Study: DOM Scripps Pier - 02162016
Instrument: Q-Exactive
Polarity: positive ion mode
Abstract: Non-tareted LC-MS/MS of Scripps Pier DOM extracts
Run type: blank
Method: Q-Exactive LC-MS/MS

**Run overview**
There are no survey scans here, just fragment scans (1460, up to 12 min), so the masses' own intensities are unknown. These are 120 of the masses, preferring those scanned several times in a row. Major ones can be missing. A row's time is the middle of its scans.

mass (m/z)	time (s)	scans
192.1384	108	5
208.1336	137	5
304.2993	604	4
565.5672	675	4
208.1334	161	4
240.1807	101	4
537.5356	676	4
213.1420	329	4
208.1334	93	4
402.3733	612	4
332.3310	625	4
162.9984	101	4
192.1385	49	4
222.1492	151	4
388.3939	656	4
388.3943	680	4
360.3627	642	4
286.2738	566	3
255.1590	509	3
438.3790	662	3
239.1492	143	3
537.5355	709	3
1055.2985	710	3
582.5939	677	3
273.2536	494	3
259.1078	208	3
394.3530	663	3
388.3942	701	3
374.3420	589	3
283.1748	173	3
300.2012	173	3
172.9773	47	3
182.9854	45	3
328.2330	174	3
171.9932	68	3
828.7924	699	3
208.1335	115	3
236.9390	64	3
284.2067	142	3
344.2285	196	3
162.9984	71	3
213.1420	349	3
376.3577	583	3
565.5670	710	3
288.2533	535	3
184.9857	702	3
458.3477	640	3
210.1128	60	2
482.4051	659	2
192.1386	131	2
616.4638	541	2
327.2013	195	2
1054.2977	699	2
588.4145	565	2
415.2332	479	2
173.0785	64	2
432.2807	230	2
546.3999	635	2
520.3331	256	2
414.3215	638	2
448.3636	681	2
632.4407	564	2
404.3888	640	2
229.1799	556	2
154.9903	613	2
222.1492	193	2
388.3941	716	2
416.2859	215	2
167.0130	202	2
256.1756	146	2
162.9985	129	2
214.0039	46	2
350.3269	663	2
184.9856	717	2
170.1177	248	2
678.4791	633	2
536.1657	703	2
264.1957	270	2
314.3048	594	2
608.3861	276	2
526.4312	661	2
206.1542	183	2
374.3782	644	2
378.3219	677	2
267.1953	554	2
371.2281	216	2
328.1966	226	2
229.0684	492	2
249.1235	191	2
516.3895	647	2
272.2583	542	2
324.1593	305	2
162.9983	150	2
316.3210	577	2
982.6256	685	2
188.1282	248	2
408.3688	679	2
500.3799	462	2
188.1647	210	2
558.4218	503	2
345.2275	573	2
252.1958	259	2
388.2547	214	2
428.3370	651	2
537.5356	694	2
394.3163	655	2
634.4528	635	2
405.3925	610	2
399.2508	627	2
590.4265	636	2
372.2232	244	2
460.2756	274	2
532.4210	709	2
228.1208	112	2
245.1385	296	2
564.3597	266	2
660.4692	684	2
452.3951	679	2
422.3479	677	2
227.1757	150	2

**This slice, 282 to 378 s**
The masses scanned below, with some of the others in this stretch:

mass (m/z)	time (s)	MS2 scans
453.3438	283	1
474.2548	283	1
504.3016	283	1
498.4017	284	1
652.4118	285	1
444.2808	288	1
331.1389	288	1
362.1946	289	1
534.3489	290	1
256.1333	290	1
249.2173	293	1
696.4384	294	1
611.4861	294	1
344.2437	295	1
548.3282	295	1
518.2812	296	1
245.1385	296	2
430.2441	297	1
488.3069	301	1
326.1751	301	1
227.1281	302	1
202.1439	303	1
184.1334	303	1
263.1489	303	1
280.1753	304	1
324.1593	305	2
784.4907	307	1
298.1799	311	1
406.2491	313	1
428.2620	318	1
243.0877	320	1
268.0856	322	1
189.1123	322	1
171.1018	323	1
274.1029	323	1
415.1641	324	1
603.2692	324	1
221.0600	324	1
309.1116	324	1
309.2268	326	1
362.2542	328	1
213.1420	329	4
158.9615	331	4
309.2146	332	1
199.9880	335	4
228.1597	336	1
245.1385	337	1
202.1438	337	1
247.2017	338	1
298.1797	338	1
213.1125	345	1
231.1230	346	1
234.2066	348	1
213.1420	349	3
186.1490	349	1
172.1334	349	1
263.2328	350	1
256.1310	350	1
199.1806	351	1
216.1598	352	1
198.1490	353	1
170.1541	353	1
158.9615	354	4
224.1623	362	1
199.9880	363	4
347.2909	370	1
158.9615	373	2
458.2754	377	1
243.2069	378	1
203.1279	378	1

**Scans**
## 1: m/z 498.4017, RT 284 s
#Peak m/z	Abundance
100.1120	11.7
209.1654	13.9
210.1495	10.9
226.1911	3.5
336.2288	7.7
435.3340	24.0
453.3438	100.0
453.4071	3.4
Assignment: Mass differences fit C2H7N to 453.3438. Fragments with one fitting formula: 100.1120 C6H14N+. Formula: undetermined. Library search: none.

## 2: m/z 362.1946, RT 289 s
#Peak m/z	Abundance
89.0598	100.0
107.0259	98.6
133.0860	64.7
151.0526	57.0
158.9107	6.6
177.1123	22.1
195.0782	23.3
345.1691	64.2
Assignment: [M+NH4]+ of C14H29ClO7; best candidate, uncertain: OCCOCCOCCOCCOCCOCCOCCCl. Likely class: Organooxygen compounds.
Annotated peaks:
89.0598 C4H9O2+
107.0259 C4H8ClO+
133.0860 C6H13O3+
151.0526 C6H12ClO2+
177.1123 C8H17O4+
195.0782 C8H16ClO3+
345.1691 C14H30ClO7+ loss of NH3
Possible structures for C14H29ClO7 [M+NH4]+ (probability):
OCCOCCOCCOCCOCCOCCOCCCl 0.63
none of these 0.37

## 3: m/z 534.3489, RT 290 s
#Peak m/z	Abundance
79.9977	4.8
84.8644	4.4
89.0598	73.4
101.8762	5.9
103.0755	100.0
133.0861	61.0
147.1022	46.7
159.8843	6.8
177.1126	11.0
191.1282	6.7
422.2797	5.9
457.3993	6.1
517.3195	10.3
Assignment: [M+NH4]+ of C23H48O12, probably COCCOCCOCCOCCOCCOCCOCCOCCOCCOCCOCCO. Likely class: Organooxygen compounds.
Annotated peaks:
89.0598 C4H9O2+
103.0755 C5H11O2+
133.0861 C6H13O3+
147.1022 C7H15O3+
177.1126 C8H17O4+
191.1282 C9H19O4+
Possible structures for C23H48O12 [M+NH4]+ (probability):
COCCOCCOCCOCCOCCOCCOCCOCCOCCOCCOCCO 0.76
none of these 0.24

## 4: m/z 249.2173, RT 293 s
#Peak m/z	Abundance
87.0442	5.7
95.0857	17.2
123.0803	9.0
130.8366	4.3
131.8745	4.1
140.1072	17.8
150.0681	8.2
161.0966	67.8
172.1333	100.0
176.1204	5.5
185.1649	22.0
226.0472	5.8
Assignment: Formula: undetermined. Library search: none.

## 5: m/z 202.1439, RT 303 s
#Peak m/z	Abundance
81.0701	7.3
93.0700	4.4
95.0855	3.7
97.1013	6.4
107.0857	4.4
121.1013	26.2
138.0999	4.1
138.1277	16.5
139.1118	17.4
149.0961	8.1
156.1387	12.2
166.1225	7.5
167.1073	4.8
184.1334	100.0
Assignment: [M+H]+ of C10H19NO3; best candidate, uncertain: 10-amino-10-oxodecanoic acid, NC(=O)CCCCCCCCC(=O)O.
Annotated peaks:
81.0701 C6H9+
93.0700 C7H9+
97.1013 C7H13+
107.0857 C8H11+
121.1013 C9H13+
138.1277 C9H16N+ loss of CH2O2 + H2O
139.1118 C9H15O+ loss of CH5NO2
149.0961 C10H13O+ loss of 2 H2O + NH3
156.1387 C9H18NO+ loss of CH2O2
166.1225 C10H16NO+ loss of 2 H2O
167.1073 C10H15O2+ loss of H2O + NH3
184.1334 C10H18NO2+ loss of H2O
Possible structures for C10H19NO3 [M+H]+ (probability):
10-amino-10-oxodecanoic acid, NC(=O)CCCCCCCCC(=O)O 0.62
8-amino-3,6-dimethyl-8-oxooctanoic acid, CC(CCC(C)CC(=O)O)CC(N)=O 0.08
none of these 0.30

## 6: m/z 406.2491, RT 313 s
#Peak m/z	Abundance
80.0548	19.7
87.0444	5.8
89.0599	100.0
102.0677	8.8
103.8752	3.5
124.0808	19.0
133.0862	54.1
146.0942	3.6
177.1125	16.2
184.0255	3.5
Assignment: Fragments with one fitting formula: 133.0862 C6H13O3+, 89.0599 C4H9O2+, 87.0444 C4H7O2+. Commonly read as 133.0862 (polyethylene glycol unit), 89.0599 (polyethylene glycol unit), though other structures fit. Formula: undetermined. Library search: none.

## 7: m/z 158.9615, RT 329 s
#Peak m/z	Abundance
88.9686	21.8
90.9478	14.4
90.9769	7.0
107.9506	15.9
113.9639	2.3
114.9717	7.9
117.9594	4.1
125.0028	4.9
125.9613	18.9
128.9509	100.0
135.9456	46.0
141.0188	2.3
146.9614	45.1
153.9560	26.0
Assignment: Reads as salt cluster ion.

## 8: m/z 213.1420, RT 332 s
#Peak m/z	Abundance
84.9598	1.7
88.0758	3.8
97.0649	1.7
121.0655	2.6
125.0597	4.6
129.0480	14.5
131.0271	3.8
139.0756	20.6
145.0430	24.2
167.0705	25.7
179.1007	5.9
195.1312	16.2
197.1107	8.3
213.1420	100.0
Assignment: Mass differences fit H2O to 195.1312. Formula: undetermined. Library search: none.

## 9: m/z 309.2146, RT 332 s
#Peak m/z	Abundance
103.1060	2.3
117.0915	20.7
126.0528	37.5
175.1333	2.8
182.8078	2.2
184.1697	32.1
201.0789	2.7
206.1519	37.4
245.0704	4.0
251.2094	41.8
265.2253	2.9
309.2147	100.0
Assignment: [M+Na]+ of C15H30N2O3; best candidate, uncertain: carboxymethyl-dimethyl-[3-(octanoylamino)propyl]azanium, CCCCCCCC(=O)NCCC[N+](C)(C)CC(=O)[O-]. Likely class: Carboxylic acids and derivatives.
Annotated peaks:
117.0915 C6H13O2+
126.0528 C4H9NNaO2+
175.1333 C9H19O3+
184.1697 C11H22NO+
206.1519 C11H21NNaO+
251.2094 C13H28N2NaO+ loss of C2H2O2
265.2253 C14H30N2NaO+ loss of CO2
309.2147 C15H30N2NaO3+ (precursor)
Possible structures for C15H30N2O3 [M+Na]+ (probability):
carboxymethyl-dimethyl-[3-(octanoylamino)propyl]azanium, CCCCCCCC(=O)NCCC[N+](C)(C)CC(=O)[O-] 0.70
none of these 0.30

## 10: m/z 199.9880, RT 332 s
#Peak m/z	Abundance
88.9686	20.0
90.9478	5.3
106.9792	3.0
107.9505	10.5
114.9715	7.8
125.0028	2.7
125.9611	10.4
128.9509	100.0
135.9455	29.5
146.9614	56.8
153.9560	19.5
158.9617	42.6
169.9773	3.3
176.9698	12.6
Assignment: Reads as inorganic or metal-containing ion.

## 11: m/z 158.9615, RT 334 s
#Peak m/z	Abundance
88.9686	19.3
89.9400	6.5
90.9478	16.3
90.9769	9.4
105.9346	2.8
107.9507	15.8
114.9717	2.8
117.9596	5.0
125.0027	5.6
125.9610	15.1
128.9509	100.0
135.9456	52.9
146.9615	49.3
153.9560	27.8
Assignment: Reads as salt cluster ion.

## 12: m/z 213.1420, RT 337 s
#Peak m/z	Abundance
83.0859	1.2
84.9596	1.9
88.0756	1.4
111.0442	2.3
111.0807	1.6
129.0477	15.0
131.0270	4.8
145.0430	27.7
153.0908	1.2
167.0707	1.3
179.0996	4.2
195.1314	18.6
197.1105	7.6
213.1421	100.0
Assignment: Mass differences fit H2O to 195.1314. Formula: undetermined. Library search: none.

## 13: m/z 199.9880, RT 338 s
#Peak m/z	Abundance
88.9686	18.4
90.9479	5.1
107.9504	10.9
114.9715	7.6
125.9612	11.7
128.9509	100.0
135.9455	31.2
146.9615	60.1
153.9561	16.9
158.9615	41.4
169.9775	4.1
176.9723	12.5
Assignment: Reads as inorganic or metal-containing ion.

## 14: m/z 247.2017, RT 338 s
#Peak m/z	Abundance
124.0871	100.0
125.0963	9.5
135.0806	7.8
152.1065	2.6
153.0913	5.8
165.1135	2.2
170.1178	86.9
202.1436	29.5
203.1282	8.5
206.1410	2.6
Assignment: Ion formula probably C12H27N2O3+.
Annotated peaks:
125.0963 C8H13O+
135.0806 C9H11O+
170.1178 C9H16NO2+
202.1436 C10H20NO3+ loss of C2H7N

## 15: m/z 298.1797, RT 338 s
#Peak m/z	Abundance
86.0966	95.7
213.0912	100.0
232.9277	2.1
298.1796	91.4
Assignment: C19H24NO2+; most likely C19H23NO2 as [M+H]+. No structure assigned.
Annotated peaks:
86.0966 C5H12N+
213.0912 C14H13O2+ loss of C5H11N
298.1796 C19H24NO2+ (precursor)

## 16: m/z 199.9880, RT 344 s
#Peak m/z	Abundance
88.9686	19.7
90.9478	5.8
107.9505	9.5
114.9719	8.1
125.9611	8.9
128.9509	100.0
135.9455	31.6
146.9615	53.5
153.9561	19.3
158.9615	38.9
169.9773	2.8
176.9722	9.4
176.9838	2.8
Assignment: Reads as inorganic or metal-containing ion.

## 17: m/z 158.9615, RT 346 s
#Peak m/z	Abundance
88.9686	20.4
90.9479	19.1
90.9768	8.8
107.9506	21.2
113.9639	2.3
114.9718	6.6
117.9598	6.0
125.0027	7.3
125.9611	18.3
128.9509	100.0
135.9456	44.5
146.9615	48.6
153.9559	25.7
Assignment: Reads as salt cluster ion.

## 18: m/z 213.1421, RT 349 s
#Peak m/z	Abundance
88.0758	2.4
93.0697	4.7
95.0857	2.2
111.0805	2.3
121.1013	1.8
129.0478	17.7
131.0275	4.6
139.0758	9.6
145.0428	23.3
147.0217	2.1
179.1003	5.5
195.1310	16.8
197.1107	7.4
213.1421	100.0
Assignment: Mass differences fit H2O to 195.1310. Fragments with one fitting formula: 121.1013 C9H13+, 95.0857 C7H11+, 93.0697 C7H9+. Formula: undetermined. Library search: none.

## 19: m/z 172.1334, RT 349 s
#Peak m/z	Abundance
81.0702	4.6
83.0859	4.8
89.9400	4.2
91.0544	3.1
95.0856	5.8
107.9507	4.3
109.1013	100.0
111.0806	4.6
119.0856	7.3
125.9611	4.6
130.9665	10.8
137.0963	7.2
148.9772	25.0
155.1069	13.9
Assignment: C9H18NO2+; most likely C9H14O2 as [M+NH4]+. No structure assigned.
Annotated peaks:
81.0702 C6H9+ loss of C3H9NO2
83.0859 C6H11+ loss of C3H7NO2
95.0856 C7H11+ loss of C2H7NO2
109.1013 C8H13+ loss of CH5NO2
111.0806 C7H11O+ loss of C2H7NO
119.0856 C9H11+ loss of 2 H2O + NH3
137.0963 C9H13O+ loss of H2O + NH3
155.1069 C9H15O2+ loss of NH3

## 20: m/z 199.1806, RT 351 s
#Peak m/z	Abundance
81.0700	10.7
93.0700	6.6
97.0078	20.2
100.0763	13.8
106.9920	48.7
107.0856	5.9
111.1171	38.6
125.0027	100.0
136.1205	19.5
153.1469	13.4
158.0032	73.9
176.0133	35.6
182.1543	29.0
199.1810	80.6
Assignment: Ion formula probably C11H23N2O+. This spectrum alone may not be enough to confirm it. Much of the strong signal is not assigned to this ion.

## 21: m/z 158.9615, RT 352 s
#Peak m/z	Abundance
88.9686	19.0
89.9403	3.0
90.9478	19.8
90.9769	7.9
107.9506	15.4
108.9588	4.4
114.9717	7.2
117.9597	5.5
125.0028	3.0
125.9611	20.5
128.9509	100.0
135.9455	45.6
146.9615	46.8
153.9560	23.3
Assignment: Reads as salt cluster ion.

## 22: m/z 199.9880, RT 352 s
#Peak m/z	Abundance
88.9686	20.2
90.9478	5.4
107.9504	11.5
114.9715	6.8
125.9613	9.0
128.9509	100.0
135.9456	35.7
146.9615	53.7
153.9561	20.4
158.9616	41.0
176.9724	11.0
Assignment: Reads as inorganic or metal-containing ion.

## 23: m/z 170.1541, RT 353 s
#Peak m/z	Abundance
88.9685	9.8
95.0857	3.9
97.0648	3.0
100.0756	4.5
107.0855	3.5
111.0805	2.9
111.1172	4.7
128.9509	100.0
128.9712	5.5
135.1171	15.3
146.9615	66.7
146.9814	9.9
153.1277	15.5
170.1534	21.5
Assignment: Ion formula probably C10H20NO+. Much of the strong signal is not assigned to this ion.

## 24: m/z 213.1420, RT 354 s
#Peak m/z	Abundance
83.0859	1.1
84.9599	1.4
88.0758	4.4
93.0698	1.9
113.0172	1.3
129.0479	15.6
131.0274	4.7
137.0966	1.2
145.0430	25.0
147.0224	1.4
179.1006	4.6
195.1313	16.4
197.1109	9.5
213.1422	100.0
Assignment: Mass differences fit H2O to 195.1313. Fragments with one fitting formula: 93.0698 C7H9+. Formula: undetermined. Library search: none.

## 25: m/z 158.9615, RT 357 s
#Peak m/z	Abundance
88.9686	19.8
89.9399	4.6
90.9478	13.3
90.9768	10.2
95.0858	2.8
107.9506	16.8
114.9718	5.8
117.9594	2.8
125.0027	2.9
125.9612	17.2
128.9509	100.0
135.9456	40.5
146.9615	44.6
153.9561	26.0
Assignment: Reads as salt cluster ion.

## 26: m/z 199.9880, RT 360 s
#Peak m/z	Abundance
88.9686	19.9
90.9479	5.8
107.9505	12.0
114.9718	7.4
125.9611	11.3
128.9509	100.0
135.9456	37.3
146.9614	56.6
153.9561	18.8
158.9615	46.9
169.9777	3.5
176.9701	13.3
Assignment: Reads as inorganic or metal-containing ion.

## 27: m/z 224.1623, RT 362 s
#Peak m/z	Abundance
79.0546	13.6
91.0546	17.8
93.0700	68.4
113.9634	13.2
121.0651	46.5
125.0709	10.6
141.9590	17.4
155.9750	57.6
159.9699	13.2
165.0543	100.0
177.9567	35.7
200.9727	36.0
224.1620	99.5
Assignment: Ion formula C11H23NNaO2+; adduct and structure open. Another ion of the same compound would help confirm this.

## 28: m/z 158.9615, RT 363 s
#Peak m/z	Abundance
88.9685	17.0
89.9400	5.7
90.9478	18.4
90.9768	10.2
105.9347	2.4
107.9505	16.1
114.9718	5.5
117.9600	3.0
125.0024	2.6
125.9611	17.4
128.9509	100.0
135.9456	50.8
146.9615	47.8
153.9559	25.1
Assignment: Reads as salt cluster ion.

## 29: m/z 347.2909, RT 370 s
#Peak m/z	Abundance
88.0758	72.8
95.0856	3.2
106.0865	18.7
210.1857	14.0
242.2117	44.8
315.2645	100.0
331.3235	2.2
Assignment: Ion formula probably C18H39N2O4+.
Annotated peaks:
88.0758 C4H10NO+
106.0865 C4H12NO2+
242.2117 C14H28NO2+
315.2645 C17H35N2O3+ loss of CH4O

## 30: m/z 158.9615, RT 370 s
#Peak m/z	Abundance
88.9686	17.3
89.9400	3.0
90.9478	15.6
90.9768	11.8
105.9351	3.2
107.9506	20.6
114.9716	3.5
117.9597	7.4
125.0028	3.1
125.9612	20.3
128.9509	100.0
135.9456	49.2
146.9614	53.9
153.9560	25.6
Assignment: Reads as salt cluster ion.

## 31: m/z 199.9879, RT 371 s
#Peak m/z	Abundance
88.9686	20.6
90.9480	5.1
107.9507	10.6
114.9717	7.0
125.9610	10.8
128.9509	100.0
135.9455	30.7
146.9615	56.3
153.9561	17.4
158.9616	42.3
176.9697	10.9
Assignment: Reads as inorganic or metal-containing ion.

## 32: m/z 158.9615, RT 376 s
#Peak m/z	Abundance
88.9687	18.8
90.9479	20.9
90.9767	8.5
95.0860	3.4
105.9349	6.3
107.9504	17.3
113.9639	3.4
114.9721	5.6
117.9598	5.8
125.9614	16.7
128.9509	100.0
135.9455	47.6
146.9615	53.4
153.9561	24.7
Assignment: Reads as salt cluster ion.

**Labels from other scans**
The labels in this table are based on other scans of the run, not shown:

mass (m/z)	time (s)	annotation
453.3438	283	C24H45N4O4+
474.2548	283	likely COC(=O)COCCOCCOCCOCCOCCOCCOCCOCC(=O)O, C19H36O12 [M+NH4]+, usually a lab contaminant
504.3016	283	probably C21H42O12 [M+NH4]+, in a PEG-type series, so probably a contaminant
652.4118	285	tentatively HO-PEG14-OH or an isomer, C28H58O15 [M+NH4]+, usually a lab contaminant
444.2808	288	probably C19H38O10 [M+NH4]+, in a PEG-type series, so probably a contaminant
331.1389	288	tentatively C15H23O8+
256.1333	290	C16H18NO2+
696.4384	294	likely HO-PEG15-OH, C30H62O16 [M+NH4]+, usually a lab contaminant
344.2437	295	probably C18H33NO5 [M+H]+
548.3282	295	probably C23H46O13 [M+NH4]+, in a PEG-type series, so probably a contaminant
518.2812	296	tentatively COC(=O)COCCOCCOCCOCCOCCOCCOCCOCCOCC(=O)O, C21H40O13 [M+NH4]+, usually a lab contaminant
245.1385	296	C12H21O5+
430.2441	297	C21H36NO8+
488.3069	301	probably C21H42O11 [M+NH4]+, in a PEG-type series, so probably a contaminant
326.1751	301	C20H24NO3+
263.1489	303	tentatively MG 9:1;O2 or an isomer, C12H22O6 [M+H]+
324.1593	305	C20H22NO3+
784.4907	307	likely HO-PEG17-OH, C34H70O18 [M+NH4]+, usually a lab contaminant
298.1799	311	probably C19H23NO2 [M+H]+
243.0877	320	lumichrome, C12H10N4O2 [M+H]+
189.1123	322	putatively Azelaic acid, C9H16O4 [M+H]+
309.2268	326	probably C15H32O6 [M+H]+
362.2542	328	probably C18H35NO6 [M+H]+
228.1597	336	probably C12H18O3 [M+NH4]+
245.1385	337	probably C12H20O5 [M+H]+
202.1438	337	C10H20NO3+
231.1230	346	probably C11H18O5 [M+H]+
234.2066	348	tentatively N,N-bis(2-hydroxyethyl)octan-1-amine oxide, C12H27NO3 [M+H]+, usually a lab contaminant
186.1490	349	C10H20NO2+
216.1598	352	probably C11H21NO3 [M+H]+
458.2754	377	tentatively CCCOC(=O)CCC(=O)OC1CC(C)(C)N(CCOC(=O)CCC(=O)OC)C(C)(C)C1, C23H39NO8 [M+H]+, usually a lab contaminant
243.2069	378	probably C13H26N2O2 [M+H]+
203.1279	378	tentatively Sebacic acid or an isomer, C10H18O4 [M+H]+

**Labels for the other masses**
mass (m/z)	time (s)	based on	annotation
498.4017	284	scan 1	no label
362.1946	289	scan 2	tentatively OCCOCCOCCOCCOCCOCCOCCCl, C14H29ClO7 [M+NH4]+, usually a lab contaminant
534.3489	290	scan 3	likely COCCOCCOCCOCCOCCOCCOCCOCCOCCOCCOCCO, C23H48O12 [M+NH4]+, usually a lab contaminant
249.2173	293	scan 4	no label
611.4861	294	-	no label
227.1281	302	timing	probably [M+H-2H2O]+ of the molecule that gives 263.1489 (tentatively MG 9:1;O2 or an isomer)
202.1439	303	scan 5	tentatively 10-amino-10-oxodecanoic acid, C10H19NO3 [M+H]+
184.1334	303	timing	probably [M+H-H2O]+ of the molecule that gives 202.1439 (tentatively 10-amino-10-oxodecanoic acid)
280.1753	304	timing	probably [M+NH4]+ of the molecule that gives 263.1489 (tentatively MG 9:1;O2 or an isomer)
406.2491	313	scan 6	no label
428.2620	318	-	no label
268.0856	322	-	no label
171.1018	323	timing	probably [M+H-H2O]+ of the molecule that gives 189.1123 (putatively Azelaic acid)
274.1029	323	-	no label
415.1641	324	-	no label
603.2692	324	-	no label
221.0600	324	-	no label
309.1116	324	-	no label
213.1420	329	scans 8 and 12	no label
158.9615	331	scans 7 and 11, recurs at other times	probably a salt cluster ion (perhaps background, or a peak's tail)
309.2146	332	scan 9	tentatively carboxymethyl-dimethyl-[3-(octanoylamino)propyl]azanium, C15H30N2O3 [M+Na]+, usually a lab contaminant
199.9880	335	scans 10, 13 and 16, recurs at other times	probably an inorganic or metal-containing ion (perhaps background, or a peak's tail)
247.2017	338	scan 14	tentatively C12H27N2O3+
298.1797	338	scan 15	probably C19H23NO2 [M+H]+
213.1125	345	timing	probably [M+H-H2O]+ of the molecule that gives 231.1230 (C11H18O5)
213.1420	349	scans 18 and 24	no label
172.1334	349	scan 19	probably C9H14O2 [M+NH4]+
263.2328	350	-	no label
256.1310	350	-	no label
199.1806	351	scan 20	tentatively C11H23N2O+ (the spectrum may be mixed)
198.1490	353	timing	probably [M+H-H2O]+ of the molecule that gives 216.1598 (C11H21NO3)
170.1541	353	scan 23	tentatively C10H20NO+ (the spectrum may be mixed)
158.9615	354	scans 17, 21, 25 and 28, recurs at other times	probably a salt cluster ion (perhaps background, or a peak's tail)
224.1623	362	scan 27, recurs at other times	probably C11H23NNaO2+ (perhaps background, or a peak's tail)
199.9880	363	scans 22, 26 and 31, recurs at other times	probably an inorganic or metal-containing ion (perhaps background, or a peak's tail)
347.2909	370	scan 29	tentatively C18H39N2O4+
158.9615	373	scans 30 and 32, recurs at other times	probably a salt cluster ion (perhaps background, or a peak's tail)

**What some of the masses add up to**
- At 303 s, 2 masses probably come from one molecule, tentatively 10-amino-10-oxodecanoic acid (C10H19NO3): 202.1439 [M+H]+ and 184.1334 [M+H-H2O]+.
- At 303 s, 3 masses probably come from one molecule, tentatively MG 9:1;O2 or an isomer (C12H22O6): 263.1489 [M+H]+, 280.1753 [M+NH4]+ and 227.1281 [M+H-2H2O]+.
- At 322 s, 2 masses probably come from one molecule, putatively Azelaic acid (C9H16O4): 189.1123 [M+H]+ and 171.1018 [M+H-H2O]+.
- At 346 s, 2 masses probably come from one molecule, C11H18O5: 231.1230 [M+H]+ and 213.1125 [M+H-H2O]+.
- At 352 s, 2 masses probably come from one molecule, C11H21NO3: 216.1598 [M+H]+ and 198.1490 [M+H-H2O]+.